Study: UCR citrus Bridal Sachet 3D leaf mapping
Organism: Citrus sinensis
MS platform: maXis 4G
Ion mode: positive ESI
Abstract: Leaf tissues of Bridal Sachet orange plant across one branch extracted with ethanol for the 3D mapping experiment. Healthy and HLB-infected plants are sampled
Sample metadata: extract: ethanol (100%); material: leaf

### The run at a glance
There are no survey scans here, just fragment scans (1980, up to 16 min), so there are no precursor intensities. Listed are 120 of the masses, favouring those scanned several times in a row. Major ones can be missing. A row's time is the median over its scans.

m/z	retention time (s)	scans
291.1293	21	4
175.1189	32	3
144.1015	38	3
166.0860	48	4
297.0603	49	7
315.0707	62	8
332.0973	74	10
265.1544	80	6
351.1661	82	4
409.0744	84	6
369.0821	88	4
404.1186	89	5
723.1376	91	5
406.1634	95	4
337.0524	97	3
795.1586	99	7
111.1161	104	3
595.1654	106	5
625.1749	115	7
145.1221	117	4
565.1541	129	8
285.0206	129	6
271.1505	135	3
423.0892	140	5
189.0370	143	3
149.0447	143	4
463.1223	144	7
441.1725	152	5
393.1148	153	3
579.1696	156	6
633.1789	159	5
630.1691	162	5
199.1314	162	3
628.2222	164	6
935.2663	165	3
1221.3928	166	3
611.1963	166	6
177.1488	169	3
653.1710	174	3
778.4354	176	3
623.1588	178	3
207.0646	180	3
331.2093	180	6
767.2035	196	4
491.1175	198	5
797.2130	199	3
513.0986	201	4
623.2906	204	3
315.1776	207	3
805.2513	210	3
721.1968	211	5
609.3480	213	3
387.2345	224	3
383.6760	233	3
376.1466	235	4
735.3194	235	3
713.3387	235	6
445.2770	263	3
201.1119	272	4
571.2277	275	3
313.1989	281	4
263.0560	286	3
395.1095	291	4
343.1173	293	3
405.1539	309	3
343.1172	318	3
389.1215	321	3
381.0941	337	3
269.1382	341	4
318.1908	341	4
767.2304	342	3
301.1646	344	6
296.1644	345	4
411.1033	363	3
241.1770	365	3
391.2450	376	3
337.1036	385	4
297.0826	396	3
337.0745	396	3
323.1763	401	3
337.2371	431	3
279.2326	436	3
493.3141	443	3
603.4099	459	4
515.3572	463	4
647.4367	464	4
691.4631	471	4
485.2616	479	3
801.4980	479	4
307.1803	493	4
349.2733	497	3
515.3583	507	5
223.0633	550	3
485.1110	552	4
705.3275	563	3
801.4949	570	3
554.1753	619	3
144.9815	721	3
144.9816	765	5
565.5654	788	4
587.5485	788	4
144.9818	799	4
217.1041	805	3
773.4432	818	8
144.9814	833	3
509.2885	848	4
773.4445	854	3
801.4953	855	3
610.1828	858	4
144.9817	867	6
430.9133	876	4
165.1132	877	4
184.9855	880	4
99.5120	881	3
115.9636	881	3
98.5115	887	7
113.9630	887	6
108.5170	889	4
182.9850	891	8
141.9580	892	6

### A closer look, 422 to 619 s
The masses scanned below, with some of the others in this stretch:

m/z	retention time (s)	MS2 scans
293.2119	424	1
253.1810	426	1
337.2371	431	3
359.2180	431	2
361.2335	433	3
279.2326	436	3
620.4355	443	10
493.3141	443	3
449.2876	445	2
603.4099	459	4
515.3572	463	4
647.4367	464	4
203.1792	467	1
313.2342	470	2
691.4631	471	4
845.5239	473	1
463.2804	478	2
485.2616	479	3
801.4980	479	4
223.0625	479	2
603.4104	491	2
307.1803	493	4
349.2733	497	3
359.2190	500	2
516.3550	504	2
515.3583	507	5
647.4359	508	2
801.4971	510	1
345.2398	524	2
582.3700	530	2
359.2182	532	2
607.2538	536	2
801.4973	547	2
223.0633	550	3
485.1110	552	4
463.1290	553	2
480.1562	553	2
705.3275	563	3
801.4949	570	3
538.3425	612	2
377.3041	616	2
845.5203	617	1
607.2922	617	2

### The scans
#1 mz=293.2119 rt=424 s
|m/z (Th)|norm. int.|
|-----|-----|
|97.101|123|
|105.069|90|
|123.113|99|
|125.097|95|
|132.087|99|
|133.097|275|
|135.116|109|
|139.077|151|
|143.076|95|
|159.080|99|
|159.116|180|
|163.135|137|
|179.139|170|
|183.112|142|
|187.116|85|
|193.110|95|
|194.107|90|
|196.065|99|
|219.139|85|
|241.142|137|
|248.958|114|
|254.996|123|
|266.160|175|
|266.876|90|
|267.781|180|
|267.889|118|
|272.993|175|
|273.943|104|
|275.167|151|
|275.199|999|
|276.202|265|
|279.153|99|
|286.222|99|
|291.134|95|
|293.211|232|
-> Ion formula probably C18H29O3+. Much of the strong signal is not assigned to this ion.

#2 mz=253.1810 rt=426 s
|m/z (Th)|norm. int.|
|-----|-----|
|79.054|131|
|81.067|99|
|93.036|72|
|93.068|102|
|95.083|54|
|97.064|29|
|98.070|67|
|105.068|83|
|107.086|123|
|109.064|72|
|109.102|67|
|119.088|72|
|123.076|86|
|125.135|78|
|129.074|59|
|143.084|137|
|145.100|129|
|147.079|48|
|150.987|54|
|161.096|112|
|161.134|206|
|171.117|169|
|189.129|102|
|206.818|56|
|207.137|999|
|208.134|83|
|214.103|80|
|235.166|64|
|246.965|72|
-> Ion formula probably C15H25O3+.
Peak assignments: 79.054 = C6H7+ | 93.068 = C7H9+ | 107.086 = C8H11+ | 109.064 = C7H9O+ | 109.102 = C8H13+ | 171.117 = C13H15+ | 207.137 = C13H19O2+ (C2H6O lost) | 235.166 = C15H23O2+ (H2O lost)

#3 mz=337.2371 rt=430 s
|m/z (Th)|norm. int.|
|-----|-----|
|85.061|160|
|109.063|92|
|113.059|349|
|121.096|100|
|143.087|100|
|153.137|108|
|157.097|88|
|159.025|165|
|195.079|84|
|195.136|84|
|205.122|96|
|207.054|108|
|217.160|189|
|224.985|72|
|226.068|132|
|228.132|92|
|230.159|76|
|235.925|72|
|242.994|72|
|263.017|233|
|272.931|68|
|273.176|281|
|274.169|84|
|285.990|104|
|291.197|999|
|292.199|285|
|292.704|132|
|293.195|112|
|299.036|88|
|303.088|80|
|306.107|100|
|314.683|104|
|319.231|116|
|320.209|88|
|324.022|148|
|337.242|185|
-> Ion formula probably C20H33O4+.

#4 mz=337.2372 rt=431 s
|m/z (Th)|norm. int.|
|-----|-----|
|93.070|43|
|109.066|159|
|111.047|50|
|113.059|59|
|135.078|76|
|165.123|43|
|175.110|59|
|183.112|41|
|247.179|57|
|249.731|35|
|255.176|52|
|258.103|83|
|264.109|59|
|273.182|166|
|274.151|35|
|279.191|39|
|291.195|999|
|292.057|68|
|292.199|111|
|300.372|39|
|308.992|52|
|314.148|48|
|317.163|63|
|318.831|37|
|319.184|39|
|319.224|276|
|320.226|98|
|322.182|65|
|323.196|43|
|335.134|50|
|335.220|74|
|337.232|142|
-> Likely formula C20H32O4 ([M+H]+, ion C20H33O4+).
Peak assignments: 93.070 = C7H9+ | 113.059 = C6H9O2+ | 175.110 = C12H15O+ | 255.176 = C18H23O+ | 273.182 = C18H25O2+ | 291.195 = C18H27O3+ (C2H6O lost) | 319.224 = C20H31O3+ (H2O lost) | 337.232 = C20H33O4+ precursor

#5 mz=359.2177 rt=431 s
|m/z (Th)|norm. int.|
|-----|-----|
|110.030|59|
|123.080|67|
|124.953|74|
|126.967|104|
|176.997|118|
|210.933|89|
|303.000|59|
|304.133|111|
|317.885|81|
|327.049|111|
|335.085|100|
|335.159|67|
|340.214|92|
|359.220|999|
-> Elutes with scan 4, and together they fit one molecule, C20H32O4, as [M+H]+ there and [M+Na]+ here. That would make the ion C20H32NaO4+.

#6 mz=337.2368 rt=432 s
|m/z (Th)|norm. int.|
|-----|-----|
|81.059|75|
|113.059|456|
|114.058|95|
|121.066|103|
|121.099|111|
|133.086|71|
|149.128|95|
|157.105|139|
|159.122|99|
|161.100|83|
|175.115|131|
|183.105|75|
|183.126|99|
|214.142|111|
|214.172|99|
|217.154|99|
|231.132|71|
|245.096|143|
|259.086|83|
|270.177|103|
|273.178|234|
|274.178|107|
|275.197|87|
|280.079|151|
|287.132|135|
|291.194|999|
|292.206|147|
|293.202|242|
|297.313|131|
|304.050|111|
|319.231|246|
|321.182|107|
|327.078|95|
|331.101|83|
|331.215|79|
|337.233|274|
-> The ion is C20H33O4+.

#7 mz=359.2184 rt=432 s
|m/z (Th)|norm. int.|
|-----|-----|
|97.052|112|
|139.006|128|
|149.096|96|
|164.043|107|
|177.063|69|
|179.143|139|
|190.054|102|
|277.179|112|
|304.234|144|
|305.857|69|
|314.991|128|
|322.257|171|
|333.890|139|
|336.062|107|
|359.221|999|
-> Elutes with scan 4, and together they fit one molecule, C20H32O4, as [M+H]+ there and [M+Na]+ here. The ion is then C20H32NaO4+.

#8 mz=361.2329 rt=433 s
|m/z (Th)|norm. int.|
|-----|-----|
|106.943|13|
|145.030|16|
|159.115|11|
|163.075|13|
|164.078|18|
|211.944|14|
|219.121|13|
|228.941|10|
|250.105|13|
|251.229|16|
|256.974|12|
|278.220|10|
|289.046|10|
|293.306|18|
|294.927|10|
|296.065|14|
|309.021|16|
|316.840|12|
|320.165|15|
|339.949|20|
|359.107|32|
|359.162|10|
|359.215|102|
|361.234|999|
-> Ion formula probably C20H34NaO4+. A better scan would help confirm this.

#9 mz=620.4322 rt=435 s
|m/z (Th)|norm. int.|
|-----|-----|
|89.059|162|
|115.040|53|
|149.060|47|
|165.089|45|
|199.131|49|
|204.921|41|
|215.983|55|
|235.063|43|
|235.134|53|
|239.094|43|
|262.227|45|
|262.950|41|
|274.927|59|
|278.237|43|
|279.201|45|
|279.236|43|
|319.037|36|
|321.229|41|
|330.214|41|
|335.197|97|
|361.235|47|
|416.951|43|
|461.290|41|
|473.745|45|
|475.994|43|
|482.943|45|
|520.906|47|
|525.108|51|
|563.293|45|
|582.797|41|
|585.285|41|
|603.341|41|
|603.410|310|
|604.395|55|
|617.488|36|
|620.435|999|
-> Ion formula probably C32H62NO10+. A better scan would help confirm this.

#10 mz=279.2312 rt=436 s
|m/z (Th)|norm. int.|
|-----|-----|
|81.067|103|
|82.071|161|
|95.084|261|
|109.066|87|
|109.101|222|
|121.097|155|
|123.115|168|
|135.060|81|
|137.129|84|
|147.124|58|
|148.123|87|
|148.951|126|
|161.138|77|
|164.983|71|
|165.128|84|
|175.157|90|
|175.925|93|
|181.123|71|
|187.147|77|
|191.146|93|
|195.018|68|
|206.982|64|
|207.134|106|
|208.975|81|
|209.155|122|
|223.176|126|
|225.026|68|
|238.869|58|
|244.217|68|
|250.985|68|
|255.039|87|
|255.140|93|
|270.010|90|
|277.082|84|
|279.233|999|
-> Ion formula probably C18H31O2+.

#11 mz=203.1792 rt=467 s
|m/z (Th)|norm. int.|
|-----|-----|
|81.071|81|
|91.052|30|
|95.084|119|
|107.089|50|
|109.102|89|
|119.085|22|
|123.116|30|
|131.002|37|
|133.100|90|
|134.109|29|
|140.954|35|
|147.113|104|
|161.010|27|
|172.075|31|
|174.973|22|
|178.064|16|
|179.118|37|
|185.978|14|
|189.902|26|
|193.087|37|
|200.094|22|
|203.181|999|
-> Low-mass fragments fit 119.085 C9H11+, 109.102 C8H13+, 81.071 C6H9+. Formula: undetermined. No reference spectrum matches.

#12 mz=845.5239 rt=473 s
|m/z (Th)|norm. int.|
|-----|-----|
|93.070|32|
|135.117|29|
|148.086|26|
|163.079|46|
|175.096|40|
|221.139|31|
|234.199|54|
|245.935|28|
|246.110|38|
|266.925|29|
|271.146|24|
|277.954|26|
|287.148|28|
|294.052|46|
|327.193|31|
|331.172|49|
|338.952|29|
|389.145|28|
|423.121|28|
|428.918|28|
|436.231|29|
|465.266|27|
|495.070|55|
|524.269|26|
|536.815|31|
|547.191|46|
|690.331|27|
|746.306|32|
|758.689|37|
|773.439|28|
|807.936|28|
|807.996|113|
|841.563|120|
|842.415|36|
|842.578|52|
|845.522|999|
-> Ion formula probably C42H78NaO15+. Another ion of the same compound would help confirm this.

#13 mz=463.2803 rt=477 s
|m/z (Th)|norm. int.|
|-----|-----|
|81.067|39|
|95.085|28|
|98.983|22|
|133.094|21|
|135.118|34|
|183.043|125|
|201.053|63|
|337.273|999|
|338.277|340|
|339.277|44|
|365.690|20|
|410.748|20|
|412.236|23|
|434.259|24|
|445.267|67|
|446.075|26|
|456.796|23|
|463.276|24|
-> Likely formula C23H43O7P ([M+H]+, ion C23H44O7P+).
Peak assignments: 183.043 = C12H7O2+ | 337.273 = C21H37O3+ | 445.267 = C23H42O6P+ (H2O lost) | 463.276 = C23H44O7P+ precursor
Structure candidates for C23H43O7P [M+H]+, most likely first: 0.50 CCCCCC=CCC=CCCCCCCCC(=O)OCC(O)COP(=O)(O)OCC | 0.04 CCCCCC=CCC=CCCCCCCCC(=O)OCC(O)COP(=O)(OC)OC (in silico) | 0.03 CCCCCC=CCC=CCCCCCCCC(=O)OC(CO)COP(=O)(O)OCC (in silico) | 0.43 none of these

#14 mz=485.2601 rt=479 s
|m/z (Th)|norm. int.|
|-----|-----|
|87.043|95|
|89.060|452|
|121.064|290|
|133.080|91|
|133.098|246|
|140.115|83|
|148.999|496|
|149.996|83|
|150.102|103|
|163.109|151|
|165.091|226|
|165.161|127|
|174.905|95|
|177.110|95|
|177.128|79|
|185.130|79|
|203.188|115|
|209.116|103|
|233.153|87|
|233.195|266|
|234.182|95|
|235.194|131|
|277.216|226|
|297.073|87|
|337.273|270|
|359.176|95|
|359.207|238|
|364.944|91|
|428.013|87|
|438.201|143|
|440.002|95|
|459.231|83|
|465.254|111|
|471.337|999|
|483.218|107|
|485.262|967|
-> Appears at about the same time as scan 13, and the two masses fit one molecule, C23H43O7P, as [M+H]+ there and [M+Na]+ here. So this ion is probably C23H43NaO7P+.
Peak assignments: 87.043 = C4H7O2+ | 89.060 = C4H9O2+ | 121.064 = C8H9O+ | 163.109 = C9H16NaO+ | 165.091 = C10H13O2+ | 177.110 = C8H17O4+ | 177.128 = C12H17O+ | 277.216 = C18H29O2+ | 485.262 = C23H43NaO7P+ precursor

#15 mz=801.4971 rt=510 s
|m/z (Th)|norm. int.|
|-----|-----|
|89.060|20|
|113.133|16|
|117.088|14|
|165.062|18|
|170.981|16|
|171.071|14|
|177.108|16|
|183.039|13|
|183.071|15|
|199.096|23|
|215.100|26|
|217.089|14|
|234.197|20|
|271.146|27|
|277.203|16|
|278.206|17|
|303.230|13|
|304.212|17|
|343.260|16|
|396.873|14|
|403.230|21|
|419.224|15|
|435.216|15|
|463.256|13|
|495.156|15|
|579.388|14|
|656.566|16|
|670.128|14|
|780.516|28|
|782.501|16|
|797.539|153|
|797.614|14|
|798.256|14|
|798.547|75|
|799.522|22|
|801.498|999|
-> Ion formula probably C40H74NaO14+. Another ion of the same compound would help confirm this.

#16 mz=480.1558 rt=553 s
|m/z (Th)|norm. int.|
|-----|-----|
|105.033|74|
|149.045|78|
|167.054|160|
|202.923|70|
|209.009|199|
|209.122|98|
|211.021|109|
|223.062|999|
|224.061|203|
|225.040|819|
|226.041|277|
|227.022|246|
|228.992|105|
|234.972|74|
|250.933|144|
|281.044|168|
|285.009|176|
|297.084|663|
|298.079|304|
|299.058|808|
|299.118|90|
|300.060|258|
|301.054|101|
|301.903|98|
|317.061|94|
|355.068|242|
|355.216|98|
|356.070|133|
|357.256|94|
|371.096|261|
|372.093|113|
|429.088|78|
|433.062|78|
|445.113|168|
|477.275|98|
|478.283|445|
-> Likely siloxane background ion.

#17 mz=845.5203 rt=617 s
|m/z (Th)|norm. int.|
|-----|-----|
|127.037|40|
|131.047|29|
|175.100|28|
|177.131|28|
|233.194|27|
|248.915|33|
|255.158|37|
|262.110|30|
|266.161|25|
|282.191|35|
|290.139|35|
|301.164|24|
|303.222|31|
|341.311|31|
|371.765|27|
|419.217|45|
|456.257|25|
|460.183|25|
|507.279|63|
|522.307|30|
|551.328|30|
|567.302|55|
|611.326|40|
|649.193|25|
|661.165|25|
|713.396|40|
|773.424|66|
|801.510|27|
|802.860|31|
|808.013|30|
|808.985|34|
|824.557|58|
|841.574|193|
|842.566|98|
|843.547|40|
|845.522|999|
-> Ion formula probably C42H78NaO15+. Another ion of the same compound would help confirm this.

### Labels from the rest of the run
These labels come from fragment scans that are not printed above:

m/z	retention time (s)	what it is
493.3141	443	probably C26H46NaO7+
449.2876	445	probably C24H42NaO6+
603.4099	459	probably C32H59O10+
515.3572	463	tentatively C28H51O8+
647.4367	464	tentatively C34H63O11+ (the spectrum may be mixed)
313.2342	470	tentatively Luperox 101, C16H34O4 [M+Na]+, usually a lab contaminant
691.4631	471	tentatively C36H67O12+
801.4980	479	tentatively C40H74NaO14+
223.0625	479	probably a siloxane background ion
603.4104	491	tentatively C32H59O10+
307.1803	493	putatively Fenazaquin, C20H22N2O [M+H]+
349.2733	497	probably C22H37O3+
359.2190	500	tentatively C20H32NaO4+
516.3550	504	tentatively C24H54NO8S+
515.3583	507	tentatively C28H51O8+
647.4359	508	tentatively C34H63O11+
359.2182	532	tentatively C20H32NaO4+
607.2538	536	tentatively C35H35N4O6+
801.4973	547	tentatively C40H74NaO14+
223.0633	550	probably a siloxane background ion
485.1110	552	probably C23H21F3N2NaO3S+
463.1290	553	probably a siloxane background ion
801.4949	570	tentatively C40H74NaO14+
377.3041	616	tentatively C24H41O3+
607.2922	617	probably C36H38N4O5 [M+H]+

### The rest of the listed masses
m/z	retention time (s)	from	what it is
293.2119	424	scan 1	tentatively C18H29O3+ (the spectrum may be mixed)
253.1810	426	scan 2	tentatively C15H25O3+
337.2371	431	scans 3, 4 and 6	probably C20H32O4 [M+H]+
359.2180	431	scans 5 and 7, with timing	probably [M+Na]+ of the molecule that gives 337.2371 (C20H32O4)
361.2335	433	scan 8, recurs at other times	tentatively C20H34NaO4+ (perhaps background, or a peak's tail)
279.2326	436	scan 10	tentatively C18H31O2+
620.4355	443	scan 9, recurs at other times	tentatively C32H62NO10+ (perhaps background, or a peak's tail)
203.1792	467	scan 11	not assigned
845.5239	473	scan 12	tentatively C42H78NaO15+
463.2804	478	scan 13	probably C23H43O7P [M+H]+
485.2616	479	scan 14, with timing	probably [M+Na]+ of the molecule that gives 463.2804 (C23H43O7P)
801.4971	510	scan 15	tentatively C40H74NaO14+
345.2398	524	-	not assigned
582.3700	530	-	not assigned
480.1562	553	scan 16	probably a siloxane background ion
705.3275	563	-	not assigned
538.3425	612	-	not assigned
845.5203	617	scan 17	tentatively C42H78NaO15+

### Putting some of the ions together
- At 431 s, 2 masses probably come from one molecule, C20H32O4: 337.2371 [M+H]+ and 359.2180 [M+Na]+.
- At 478 s, 2 masses probably come from one molecule, C23H43O7P: 463.2804 [M+H]+ and 485.2616 [M+Na]+.